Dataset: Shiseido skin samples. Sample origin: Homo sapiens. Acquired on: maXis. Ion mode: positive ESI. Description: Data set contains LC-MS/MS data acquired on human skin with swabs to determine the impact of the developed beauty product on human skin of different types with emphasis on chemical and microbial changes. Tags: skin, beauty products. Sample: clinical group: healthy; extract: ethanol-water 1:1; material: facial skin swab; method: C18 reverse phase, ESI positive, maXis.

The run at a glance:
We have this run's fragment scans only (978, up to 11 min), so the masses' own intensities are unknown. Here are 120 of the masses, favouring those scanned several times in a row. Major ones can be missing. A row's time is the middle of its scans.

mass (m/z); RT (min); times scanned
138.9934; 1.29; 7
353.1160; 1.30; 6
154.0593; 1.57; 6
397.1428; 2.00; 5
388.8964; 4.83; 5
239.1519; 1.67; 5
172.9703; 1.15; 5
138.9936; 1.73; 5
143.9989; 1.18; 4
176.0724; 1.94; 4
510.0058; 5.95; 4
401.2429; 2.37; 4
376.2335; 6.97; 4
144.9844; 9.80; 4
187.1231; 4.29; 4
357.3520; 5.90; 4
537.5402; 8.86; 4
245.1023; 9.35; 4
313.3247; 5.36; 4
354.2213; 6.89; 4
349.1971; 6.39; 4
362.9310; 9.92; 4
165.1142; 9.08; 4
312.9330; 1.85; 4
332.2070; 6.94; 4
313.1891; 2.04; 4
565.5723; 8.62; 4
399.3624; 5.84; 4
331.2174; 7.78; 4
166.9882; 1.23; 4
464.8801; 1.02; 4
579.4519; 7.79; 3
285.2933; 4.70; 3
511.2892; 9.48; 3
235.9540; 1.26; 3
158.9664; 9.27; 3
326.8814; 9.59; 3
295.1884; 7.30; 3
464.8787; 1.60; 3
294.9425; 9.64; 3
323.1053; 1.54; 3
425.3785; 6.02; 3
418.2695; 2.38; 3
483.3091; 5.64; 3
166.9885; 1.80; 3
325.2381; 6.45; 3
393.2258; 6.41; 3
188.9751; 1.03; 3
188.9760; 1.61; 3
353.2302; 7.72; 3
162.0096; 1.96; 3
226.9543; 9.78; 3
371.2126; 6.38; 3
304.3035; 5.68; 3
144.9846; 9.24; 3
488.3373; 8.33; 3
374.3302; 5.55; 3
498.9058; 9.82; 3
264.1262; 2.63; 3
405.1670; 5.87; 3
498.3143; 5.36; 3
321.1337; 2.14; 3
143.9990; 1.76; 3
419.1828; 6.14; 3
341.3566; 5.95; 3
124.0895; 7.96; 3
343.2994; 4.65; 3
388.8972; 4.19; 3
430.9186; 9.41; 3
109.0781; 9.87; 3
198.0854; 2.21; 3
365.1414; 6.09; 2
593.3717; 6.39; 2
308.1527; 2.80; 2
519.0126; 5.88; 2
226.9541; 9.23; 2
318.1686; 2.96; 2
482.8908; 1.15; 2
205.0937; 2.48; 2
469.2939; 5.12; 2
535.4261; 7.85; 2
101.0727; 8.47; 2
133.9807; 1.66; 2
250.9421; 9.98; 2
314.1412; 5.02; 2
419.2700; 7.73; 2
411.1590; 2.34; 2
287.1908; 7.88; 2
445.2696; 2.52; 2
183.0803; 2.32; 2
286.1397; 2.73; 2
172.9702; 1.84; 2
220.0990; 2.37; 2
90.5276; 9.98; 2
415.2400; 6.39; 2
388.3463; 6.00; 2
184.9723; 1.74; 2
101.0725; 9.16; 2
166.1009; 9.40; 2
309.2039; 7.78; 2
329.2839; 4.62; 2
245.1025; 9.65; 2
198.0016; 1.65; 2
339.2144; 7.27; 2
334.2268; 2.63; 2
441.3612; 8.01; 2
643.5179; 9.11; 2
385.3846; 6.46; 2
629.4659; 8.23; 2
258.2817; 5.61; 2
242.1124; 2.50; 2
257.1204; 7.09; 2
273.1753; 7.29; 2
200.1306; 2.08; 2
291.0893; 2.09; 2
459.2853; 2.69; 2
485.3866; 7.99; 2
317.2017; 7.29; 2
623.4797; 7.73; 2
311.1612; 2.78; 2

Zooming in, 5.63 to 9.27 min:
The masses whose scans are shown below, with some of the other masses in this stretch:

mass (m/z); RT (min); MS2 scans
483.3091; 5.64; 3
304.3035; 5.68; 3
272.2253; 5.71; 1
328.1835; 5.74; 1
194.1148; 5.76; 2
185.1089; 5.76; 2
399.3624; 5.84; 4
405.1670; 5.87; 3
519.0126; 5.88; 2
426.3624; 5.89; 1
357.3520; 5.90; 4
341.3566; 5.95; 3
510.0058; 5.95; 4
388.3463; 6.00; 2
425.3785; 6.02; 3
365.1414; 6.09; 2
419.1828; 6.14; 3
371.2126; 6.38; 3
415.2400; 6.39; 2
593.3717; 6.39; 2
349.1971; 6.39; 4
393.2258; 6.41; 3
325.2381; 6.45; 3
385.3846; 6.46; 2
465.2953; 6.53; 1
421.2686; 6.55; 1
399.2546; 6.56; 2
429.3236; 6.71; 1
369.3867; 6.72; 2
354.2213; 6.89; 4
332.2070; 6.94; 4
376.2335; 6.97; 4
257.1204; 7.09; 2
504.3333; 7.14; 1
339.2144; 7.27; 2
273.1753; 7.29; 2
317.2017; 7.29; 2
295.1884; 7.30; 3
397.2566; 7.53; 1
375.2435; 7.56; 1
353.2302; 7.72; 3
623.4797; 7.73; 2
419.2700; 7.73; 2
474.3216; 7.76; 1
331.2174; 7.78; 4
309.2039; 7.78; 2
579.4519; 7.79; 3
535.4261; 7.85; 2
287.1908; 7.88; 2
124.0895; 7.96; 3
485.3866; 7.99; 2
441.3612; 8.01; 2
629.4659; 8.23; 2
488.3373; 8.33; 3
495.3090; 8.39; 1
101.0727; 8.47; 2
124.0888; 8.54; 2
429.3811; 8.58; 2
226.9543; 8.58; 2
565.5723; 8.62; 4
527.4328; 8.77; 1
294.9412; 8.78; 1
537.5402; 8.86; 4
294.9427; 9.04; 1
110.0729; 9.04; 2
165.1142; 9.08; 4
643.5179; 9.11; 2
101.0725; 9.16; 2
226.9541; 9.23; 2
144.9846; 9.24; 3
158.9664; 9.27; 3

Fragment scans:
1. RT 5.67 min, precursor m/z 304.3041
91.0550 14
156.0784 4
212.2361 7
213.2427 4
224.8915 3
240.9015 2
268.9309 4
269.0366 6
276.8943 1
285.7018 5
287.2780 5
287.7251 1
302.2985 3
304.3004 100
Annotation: Composition C21H38N+; not identified further. This scan alone may not settle the call.

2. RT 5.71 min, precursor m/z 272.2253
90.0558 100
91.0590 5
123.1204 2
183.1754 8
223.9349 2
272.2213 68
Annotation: Ion C15H30NO3+, likely [M+H]+ of C15H29NO3; structure open. (p = 0.81). Class: Carboxylic acids and derivatives. This scan alone may not settle the call.
Peak formulas, by exact mass: 272.2213 precursor; 183.1754 C12H23O+ loss of C3H7NO2; 90.0558 C3H8NO2+ loss of C12H22O
Ranked candidates for C15H29NO3 [M+H]+: 0.17 N-Dodecanoyl-N-methylglycine, CCCCCCCCCCCC(=O)N(C)CC(=O)O; 0.04 2-(dodecanoylamino)propanoic acid, CCCCCCCCCCCC(=O)NC(C)C(=O)O; 0.79 not listed

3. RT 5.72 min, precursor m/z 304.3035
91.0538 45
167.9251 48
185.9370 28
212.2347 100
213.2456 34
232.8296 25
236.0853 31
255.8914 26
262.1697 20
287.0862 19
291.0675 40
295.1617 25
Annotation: Composition C21H38N+; not identified further. This scan alone may not settle the call.

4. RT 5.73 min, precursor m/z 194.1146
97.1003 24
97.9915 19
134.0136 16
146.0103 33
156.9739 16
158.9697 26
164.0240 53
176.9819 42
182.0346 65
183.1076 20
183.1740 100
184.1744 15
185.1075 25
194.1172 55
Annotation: Reads as inorganic or metal-containing ion. This scan alone may not settle the call. (p = 0.73)

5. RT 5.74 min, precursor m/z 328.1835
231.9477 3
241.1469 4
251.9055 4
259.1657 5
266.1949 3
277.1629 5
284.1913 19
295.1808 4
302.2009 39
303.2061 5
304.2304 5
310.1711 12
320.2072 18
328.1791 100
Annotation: Losses from the precursor: H2O to 310.1711, CO2 to 284.1913. No confident formula. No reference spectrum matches.

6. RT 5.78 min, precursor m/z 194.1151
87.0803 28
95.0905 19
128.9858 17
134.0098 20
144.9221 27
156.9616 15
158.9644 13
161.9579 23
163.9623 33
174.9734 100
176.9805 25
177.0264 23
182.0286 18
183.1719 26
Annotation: Reads as inorganic or metal-containing ion. This scan alone may not settle the call. (p = 0.66)

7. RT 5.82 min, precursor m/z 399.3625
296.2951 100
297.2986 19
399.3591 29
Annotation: Likely pendecamaine, CCCCCCCCCCCCCCCC(=O)NCCC[N+](C)(C)CC(=O)[O-] or a close isomer (C23H46N2O3, [M+H]+). (p = 0.80). Class: Carboxylic acids and derivatives.
Peak formulas, by exact mass: 399.3591 precursor; 296.2951 C19H38NO+ loss of C4H9NO2

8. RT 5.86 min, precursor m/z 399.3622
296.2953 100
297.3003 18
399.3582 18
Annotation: Likely pendecamaine, CCCCCCCCCCCCCCCC(=O)NCCC[N+](C)(C)CC(=O)[O-] or a close isomer (C23H46N2O3, [M+H]+). (p = 0.80). Class: Carboxylic acids and derivatives.
Peak formulas, by exact mass: 399.3582 precursor; 296.2953 C19H38NO+ loss of C4H9NO2

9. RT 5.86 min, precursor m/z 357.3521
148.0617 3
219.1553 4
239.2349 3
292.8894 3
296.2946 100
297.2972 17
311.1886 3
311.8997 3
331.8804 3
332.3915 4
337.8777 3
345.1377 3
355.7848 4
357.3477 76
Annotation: Ion C21H45N2O2+, likely [M+H]+ of C21H44N2O2; structure open. This scan alone may not settle the call. (p = 0.78).
Peak formulas, by exact mass: 357.3477 precursor; 296.2946 C19H38NO+ loss of C2H7NO
Ranked candidates for C21H44N2O2 [M+H]+: 0.35 3-(hexadecanoylamino)-N,N-dimethylpropan-1-amine oxide, CCCCCCCCCCCCCCCC(=O)NCCC[N+](C)(C)[O-]; 0.65 not listed

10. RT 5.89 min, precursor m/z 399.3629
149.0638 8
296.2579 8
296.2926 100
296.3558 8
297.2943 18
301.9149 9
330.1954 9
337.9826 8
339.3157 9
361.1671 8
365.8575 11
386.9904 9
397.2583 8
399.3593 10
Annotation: Likely pendecamaine, CCCCCCCCCCCCCCCC(=O)NCCC[N+](C)(C)CC(=O)[O-] or a close isomer (C23H46N2O3, [M+H]+). This scan alone may not settle the call. (p = 0.76).
Peak formulas, by exact mass: 399.3593 precursor; 296.2926 C19H38NO+ loss of C4H9NO2; 296.2579 C18H34NO2+ loss of C5H13NO

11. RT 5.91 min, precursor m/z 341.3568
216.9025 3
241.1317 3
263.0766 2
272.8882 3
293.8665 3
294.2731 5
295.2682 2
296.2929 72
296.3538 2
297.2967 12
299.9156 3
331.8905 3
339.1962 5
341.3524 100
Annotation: Best ion formula, uncertain: C21H45N2O+. This scan alone may not settle the call. (p = 0.82).
Peak formulas, by exact mass: 341.3524 precursor; 296.2929 C19H38NO+ loss of C2H7N
Ranked candidates for C21H44N2O [M+H]+: 0.29 N-[3-(dimethylamino)propyl]hexadecanamide, CCCCCCCCCCCCCCCC(=O)NCCCN(C)C; 0.10 N-[2-(dimethylamino)ethyl]heptadecanamide, CCCCCCCCCCCCCCCCC(=O)NCCN(C)C; 0.04 N-[2-(dimethylamino)ethyl]-N-methylhexadecanamide, CCCCCCCCCCCCCCCC(=O)N(C)CCN(C)C; 0.57 not listed

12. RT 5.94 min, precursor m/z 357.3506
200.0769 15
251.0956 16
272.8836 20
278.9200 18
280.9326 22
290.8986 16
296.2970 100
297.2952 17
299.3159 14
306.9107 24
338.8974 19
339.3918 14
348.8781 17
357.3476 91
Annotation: Best ion formula, uncertain: C21H45N2O2+. This scan alone may not settle the call.

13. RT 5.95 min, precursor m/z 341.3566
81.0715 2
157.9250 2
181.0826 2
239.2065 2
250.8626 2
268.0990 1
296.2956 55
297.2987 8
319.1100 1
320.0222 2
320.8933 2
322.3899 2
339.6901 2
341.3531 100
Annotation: Ion C21H45N2O+, likely [M+H]+ of C21H44N2O; structure open. This scan alone may not settle the call. (p = 0.79).
Peak formulas, by exact mass: 341.3531 precursor; 296.2956 C19H38NO+ loss of C2H7N
Ranked candidates for C21H44N2O [M+H]+: 0.32 N-[3-(dimethylamino)propyl]hexadecanamide, CCCCCCCCCCCCCCCC(=O)NCCCN(C)C; 0.04 N-[2-(dimethylamino)ethyl]heptadecanamide, CCCCCCCCCCCCCCCCC(=O)NCCN(C)C; 0.64 not listed

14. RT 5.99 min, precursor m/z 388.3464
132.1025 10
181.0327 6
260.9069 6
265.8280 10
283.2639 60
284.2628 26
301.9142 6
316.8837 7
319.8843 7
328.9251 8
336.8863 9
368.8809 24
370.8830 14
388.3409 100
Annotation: Best ion formula, uncertain: C22H46NO4+. This scan alone may not settle the call.

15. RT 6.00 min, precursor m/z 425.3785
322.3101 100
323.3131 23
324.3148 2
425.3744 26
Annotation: Tentatively CCCCCCCCC=CCCCCCCCC(=O)NCCC[N+](C)(C)CC(=O)[O-] or a related isomer (C25H48N2O3, [M+H]+). (p = 0.69).
Peak formulas, by exact mass: 425.3744 precursor; 322.3101 C21H40NO+ loss of C4H9NO2

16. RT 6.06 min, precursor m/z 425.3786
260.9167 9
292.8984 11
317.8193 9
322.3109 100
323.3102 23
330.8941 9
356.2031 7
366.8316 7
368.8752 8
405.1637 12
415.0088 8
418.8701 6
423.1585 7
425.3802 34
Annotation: Tentatively CCCCCCCCC=CCCCCCCCC(=O)NCCC[N+](C)(C)CC(=O)[O-] or a related isomer (C25H48N2O3, [M+H]+). This scan alone may not settle the call. (p = 0.59).
Peak formulas, by exact mass: 322.3109 C21H40NO+ loss of C4H9NO2

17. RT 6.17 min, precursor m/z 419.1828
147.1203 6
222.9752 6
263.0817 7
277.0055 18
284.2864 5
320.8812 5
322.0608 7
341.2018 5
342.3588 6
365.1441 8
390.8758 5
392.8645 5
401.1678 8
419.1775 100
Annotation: Candidate ion formulas, none certain: C22H28FN2O3S+ 0.76. Top candidate: [M+H]+ of C22H27FN2O3S. If C22H28FN2O3S+: fragments: 401.1678 C22H26FN2O2S+, 341.2018 C21H26FN2O+, 277.0055 C12H6FN2O3S+, 263.0817 C13H12FN2O3+, 147.1203 C8H19S+. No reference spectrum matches.

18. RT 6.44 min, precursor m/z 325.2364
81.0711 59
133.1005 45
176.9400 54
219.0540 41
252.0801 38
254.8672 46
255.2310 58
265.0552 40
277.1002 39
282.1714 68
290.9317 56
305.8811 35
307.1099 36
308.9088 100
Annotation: Composition C17H34NaO4+; not identified further. This ion alone may not settle the call.

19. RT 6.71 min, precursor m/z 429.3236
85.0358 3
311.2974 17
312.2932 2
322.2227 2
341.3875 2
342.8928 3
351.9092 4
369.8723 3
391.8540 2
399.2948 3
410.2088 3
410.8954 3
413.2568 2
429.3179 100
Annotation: Best ion formula, uncertain: C22H46NaO6+. This ion alone may not settle the call.

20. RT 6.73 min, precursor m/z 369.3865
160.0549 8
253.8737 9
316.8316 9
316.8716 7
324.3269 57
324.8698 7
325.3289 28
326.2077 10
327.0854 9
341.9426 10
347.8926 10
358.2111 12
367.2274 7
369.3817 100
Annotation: Composition C23H49N2O+; not identified further. This scan alone may not settle the call.

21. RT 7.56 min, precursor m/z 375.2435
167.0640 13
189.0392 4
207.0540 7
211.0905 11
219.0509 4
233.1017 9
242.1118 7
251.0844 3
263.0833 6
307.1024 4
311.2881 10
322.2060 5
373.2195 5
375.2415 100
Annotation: No confident formula. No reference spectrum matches.

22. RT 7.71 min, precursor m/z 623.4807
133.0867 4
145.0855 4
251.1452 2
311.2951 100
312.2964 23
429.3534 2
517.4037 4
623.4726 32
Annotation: Ion C33H67O10+, likely [M+H]+ of C33H66O10; structure open. (p = 0.80). Class: Glycerolipids.
Peak formulas, by exact mass: 623.4726 precursor; 311.2951 C20H39O2+
Ranked candidates for C33H66O10 [M+H]+: 0.07 CCCCCCCCCCCCCCCCCC(=O)OCCOCC(COCCOCCOCCOCCO)OCCO (in silico); 0.04 CCCCCCCCCCCCCCCCCC(=O)OCCOCCOCC(O)COCCOCCOCCOCCO (in silico); 0.03 CCCCCCCCCCCCCCCCCC(=O)OCCOCC(O)COCCOCCOCCOCCOCCO (in silico); 0.86 not listed

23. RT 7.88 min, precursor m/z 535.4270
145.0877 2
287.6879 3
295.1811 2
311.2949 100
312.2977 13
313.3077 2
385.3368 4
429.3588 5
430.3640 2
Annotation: Ion C29H59O8+, likely [M+H]+ of C29H58O8; structure open. This scan alone may not settle the call. (p = 0.81).
Peak formulas, by exact mass: 429.3588 C25H49O5+ loss of C4H10O3; 311.2949 C20H39O2+

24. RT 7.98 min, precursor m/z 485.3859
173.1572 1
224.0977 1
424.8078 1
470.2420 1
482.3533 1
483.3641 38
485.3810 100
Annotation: Best ion formula, uncertain: C26H54NaO6+. This ion alone may not settle the call.

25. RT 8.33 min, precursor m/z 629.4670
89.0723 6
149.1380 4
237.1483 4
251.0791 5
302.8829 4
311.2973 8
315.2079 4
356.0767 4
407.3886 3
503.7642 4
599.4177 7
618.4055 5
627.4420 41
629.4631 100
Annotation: No confident formula. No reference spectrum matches.

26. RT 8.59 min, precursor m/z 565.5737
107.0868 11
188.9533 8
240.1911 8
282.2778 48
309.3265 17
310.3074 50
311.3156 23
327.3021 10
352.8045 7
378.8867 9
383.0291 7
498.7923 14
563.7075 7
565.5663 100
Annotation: Tentatively N-[2-(hexadecanoylamino)ethyl]octadecanamide, CCCCCCCCCCCCCCCCCC(=O)NCCNC(=O)CCCCCCCCCCCCCCC or a related isomer (C36H72N2O2, [M+H]+). This scan alone may not settle the call. (p = 0.61).
Peak formulas, by exact mass: 565.5663 precursor; 327.3021 C19H39N2O2+; 310.3074 C20H40NO+; 309.3265 C20H41N2+; 282.2778 C18H36NO+; 107.0868 C8H11+

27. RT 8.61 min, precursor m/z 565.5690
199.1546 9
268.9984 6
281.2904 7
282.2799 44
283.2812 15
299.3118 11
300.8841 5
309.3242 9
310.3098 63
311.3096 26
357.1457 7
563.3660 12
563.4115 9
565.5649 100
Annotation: Tentatively N-[2-(hexadecanoylamino)ethyl]octadecanamide, CCCCCCCCCCCCCCCCCC(=O)NCCNC(=O)CCCCCCCCCCCCCCC or a related isomer (C36H72N2O2, [M+H]+). (p = 0.60).
Peak formulas, by exact mass: 565.5649 precursor; 311.3096 C19H39N2O+; 310.3098 C20H40NO+; 309.3242 C20H41N2+; 282.2799 C18H36NO+

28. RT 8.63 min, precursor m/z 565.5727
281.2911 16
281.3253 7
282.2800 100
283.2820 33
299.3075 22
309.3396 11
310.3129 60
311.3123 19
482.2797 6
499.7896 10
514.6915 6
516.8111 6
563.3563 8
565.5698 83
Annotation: Likely N-[2-(hexadecanoylamino)ethyl]octadecanamide, CCCCCCCCCCCCCCCCCC(=O)NCCNC(=O)CCCCCCCCCCCCCCC or a close isomer (C36H72N2O2, [M+H]+). (p = 0.72). Class: Fatty Acyls. This scan alone may not settle the call.
Peak formulas, by exact mass: 565.5698 precursor; 310.3129 C20H40NO+; 299.3075 C18H39N2O+; 282.2800 C18H36NO+

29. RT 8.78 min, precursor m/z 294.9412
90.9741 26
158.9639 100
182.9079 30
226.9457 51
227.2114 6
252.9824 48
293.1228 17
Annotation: Reads as salt cluster ion. (p = 0.80)

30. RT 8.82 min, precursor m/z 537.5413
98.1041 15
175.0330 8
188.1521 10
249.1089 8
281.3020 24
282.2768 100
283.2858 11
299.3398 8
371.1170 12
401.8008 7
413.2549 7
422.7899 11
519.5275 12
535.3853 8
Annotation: Ion C34H69N2O2+, likely [M+H]+ of C34H68N2O2; structure open. This scan alone may not settle the call. (p = 0.88).
Peak formulas, by exact mass: 519.5275 C34H67N2O+ loss of H2O; 299.3398 C19H43N2+; 282.2768 C18H36NO+
Ranked candidates for C34H68N2O2 [M+H]+: 0.46 N-[2-(hexadecanoylamino)ethyl]hexadecanamide, CCCCCCCCCCCCCCCC(=O)NCCNC(=O)CCCCCCCCCCCCCCC; 0.54 not listed

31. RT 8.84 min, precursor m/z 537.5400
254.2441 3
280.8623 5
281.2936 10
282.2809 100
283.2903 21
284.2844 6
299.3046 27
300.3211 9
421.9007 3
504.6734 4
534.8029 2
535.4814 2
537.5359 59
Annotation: Tentatively N-[2-(hexadecanoylamino)ethyl]hexadecanamide, CCCCCCCCCCCCCCCC(=O)NCCNC(=O)CCCCCCCCCCCCCCC or a related isomer (C34H68N2O2, [M+H]+). This scan alone may not settle the call. (p = 0.59).
Peak formulas, by exact mass: 537.5359 precursor; 299.3046 C18H39N2O+; 282.2809 C18H36NO+; 281.2936 C18H37N2+

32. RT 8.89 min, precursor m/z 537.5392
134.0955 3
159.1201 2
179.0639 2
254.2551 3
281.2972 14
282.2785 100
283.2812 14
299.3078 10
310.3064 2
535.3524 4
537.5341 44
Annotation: Likely N-[2-(hexadecanoylamino)ethyl]hexadecanamide, CCCCCCCCCCCCCCCC(=O)NCCNC(=O)CCCCCCCCCCCCCCC or a close isomer (C34H68N2O2, [M+H]+). (p = 0.70). Class: Fatty Acyls.
Peak formulas, by exact mass: 537.5341 precursor; 299.3078 C18H39N2O+; 282.2785 C18H36NO+; 281.2972 C18H37N2+

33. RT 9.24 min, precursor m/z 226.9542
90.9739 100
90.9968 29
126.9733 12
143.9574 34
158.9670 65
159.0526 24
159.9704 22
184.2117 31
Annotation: Reads as salt cluster ion. (p = 0.97)

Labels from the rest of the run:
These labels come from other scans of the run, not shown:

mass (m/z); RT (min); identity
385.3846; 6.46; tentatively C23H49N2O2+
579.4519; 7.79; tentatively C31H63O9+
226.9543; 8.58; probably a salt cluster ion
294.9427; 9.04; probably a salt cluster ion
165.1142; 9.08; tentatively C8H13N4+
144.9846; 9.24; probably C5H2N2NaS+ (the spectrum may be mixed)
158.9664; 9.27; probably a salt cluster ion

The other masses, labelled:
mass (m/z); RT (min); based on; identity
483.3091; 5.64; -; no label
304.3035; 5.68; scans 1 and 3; probably C21H38N+
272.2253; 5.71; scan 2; probably C15H29NO3 [M+H]+
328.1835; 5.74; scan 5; no label
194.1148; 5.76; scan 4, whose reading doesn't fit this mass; no label
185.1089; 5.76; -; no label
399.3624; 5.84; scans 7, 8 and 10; likely pendecamaine or an isomer, C23H46N2O3 [M+H]+, usually a lab contaminant
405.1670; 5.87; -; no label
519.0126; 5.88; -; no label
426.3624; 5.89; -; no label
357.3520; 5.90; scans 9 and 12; probably C21H44N2O2 [M+H]+
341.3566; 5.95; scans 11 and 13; probably C21H44N2O [M+H]+
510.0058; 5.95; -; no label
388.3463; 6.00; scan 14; tentatively C22H46NO4+
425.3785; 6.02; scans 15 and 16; tentatively CCCCCCCCC=CCCCCCCCC(=O)NCCC[N+](C)(C)CC(=O)[O-] or an isomer, C25H48N2O3 [M+H]+, usually a lab contaminant
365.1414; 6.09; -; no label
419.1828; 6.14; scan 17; no label
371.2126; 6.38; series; probably an ethoxylated polymer, one of a series with steps of C2H4O
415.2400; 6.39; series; probably an ethoxylated polymer, one of a series with steps of C2H4O
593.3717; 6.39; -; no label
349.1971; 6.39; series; probably an ethoxylated polymer, one of a series with steps of C2H4O
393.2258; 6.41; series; probably an ethoxylated polymer, one of a series with steps of C2H4O
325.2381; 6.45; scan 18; probably C17H34NaO4+
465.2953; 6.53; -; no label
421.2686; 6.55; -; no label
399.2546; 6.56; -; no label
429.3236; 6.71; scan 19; tentatively C22H46NaO6+
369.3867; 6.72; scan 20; probably C23H49N2O+
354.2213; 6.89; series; probably an ethoxylated polymer, one of a series with steps of C2H4O
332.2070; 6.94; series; probably an ethoxylated polymer, one of a series with steps of C2H4O
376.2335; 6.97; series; probably an ethoxylated polymer, one of a series with steps of C2H4O
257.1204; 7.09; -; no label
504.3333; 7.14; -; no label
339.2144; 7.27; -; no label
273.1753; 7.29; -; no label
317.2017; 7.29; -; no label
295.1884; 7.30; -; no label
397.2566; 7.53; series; probably an ethoxylated polymer, one of a series with steps of C2H4O
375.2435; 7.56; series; probably an ethoxylated polymer, one of a series with steps of C2H4O
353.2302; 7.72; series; probably an ethoxylated polymer, one of a series with steps of C2H4O
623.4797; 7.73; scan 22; probably C33H66O10 [M+H]+
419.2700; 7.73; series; probably an ethoxylated polymer, one of a series with steps of C2H4O
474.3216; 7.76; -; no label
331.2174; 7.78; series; probably an ethoxylated polymer, one of a series with steps of C2H4O
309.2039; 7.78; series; probably an ethoxylated polymer, one of a series with steps of C2H4O
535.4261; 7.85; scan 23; probably C29H58O8 [M+H]+
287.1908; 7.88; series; probably an ethoxylated polymer, one of a series with steps of C2H4O
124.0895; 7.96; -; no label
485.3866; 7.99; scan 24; tentatively C26H54NaO6+
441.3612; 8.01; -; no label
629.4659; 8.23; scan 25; no label
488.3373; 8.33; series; probably an ethoxylated polymer, one of a series with steps of C2H4O
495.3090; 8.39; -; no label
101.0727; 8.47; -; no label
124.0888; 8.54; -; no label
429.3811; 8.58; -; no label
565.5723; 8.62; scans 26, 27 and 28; likely N-[2-(hexadecanoylamino)ethyl]octadecanamide or an isomer, C36H72N2O2 [M+H]+, usually a lab contaminant
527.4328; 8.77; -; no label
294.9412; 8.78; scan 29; probably a salt cluster ion
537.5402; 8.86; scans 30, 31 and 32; likely N-[2-(hexadecanoylamino)ethyl]hexadecanamide or an isomer, C34H68N2O2 [M+H]+, usually a lab contaminant
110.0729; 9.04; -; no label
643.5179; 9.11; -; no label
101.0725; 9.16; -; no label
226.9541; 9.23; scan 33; probably a salt cluster ion